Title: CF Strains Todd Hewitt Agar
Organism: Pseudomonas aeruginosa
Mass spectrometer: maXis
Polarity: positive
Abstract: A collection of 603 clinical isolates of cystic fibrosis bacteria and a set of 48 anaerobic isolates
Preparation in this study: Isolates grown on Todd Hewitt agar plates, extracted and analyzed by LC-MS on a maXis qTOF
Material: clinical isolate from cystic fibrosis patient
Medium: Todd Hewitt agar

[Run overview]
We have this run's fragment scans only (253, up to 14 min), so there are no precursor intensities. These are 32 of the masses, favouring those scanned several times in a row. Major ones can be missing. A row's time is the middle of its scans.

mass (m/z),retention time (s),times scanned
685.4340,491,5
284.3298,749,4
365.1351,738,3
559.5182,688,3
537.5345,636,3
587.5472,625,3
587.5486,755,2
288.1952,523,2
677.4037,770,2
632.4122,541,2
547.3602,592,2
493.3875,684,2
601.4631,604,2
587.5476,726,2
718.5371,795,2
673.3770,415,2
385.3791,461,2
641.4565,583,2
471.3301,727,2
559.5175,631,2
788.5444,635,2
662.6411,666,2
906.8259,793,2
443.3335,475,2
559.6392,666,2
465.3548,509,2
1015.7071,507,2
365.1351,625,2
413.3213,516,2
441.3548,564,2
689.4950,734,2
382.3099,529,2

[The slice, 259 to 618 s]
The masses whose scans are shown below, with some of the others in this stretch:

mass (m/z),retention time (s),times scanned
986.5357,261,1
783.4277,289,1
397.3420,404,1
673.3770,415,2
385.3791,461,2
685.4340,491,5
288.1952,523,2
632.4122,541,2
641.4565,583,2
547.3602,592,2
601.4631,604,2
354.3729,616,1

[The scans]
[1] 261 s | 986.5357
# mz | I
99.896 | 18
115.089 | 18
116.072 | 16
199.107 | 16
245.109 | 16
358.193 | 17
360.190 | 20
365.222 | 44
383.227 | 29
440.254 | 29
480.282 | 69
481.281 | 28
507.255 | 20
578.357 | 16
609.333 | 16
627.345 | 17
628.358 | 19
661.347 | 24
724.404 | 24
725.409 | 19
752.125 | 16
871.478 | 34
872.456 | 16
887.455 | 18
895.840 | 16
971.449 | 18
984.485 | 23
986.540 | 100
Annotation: Best ion formula, uncertain: C51H72N9O11+. Confidence 0.60.
Fragment ions: 199.107: C9H15N2O3+ | 872.456: C46H62N7O10+ loss of C5H10N2O | 887.455: C47H63N6O11+ loss of C4H9N3 | 986.540: C51H72N9O11+ (precursor)

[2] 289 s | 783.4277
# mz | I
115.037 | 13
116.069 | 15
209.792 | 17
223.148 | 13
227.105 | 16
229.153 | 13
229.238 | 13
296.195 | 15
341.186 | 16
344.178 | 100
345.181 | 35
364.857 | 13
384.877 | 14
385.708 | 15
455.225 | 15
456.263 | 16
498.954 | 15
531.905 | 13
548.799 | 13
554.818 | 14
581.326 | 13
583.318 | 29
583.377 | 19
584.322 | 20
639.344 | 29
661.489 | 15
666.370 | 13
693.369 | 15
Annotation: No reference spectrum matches. No confident formula. By mass alone: 116.069 C5H10NO2+.

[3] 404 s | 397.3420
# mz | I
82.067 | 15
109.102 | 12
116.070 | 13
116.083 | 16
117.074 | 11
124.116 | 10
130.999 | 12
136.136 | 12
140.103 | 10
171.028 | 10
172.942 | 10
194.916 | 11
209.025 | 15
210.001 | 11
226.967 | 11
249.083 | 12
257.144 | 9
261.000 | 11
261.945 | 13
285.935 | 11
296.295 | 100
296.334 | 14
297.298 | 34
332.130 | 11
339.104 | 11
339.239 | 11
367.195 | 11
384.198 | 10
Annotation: A weak lead: FA 18:1 amide of ornithine, C23H44N2O3, [M+H]+. Some main peaks are unassigned, so the spectrum may be mixed.

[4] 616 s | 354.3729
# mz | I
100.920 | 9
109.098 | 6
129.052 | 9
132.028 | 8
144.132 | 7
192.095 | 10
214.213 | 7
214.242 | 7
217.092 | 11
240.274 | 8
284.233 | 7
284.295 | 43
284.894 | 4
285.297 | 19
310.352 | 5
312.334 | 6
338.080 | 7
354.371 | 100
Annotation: Tentatively amylamine-C18:0, CCCCCCCCCCCCCCCCCC(=O)NCCCCC or a related isomer (C23H47NO, [M+H]+).

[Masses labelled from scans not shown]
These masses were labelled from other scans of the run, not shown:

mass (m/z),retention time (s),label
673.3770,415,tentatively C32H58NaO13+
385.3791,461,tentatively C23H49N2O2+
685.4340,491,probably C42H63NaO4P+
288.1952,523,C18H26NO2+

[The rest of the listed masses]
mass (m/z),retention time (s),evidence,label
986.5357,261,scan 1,tentatively C51H72N9O11+
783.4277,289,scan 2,no label
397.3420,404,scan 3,"tentatively FA 18:1 amide of ornithine, C23H44N2O3 [M+H]+ (the spectrum may be mixed)"
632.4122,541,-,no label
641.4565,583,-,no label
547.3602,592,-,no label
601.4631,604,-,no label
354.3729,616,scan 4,"tentatively amylamine-C18:0 or an isomer, C23H47NO [M+H]+"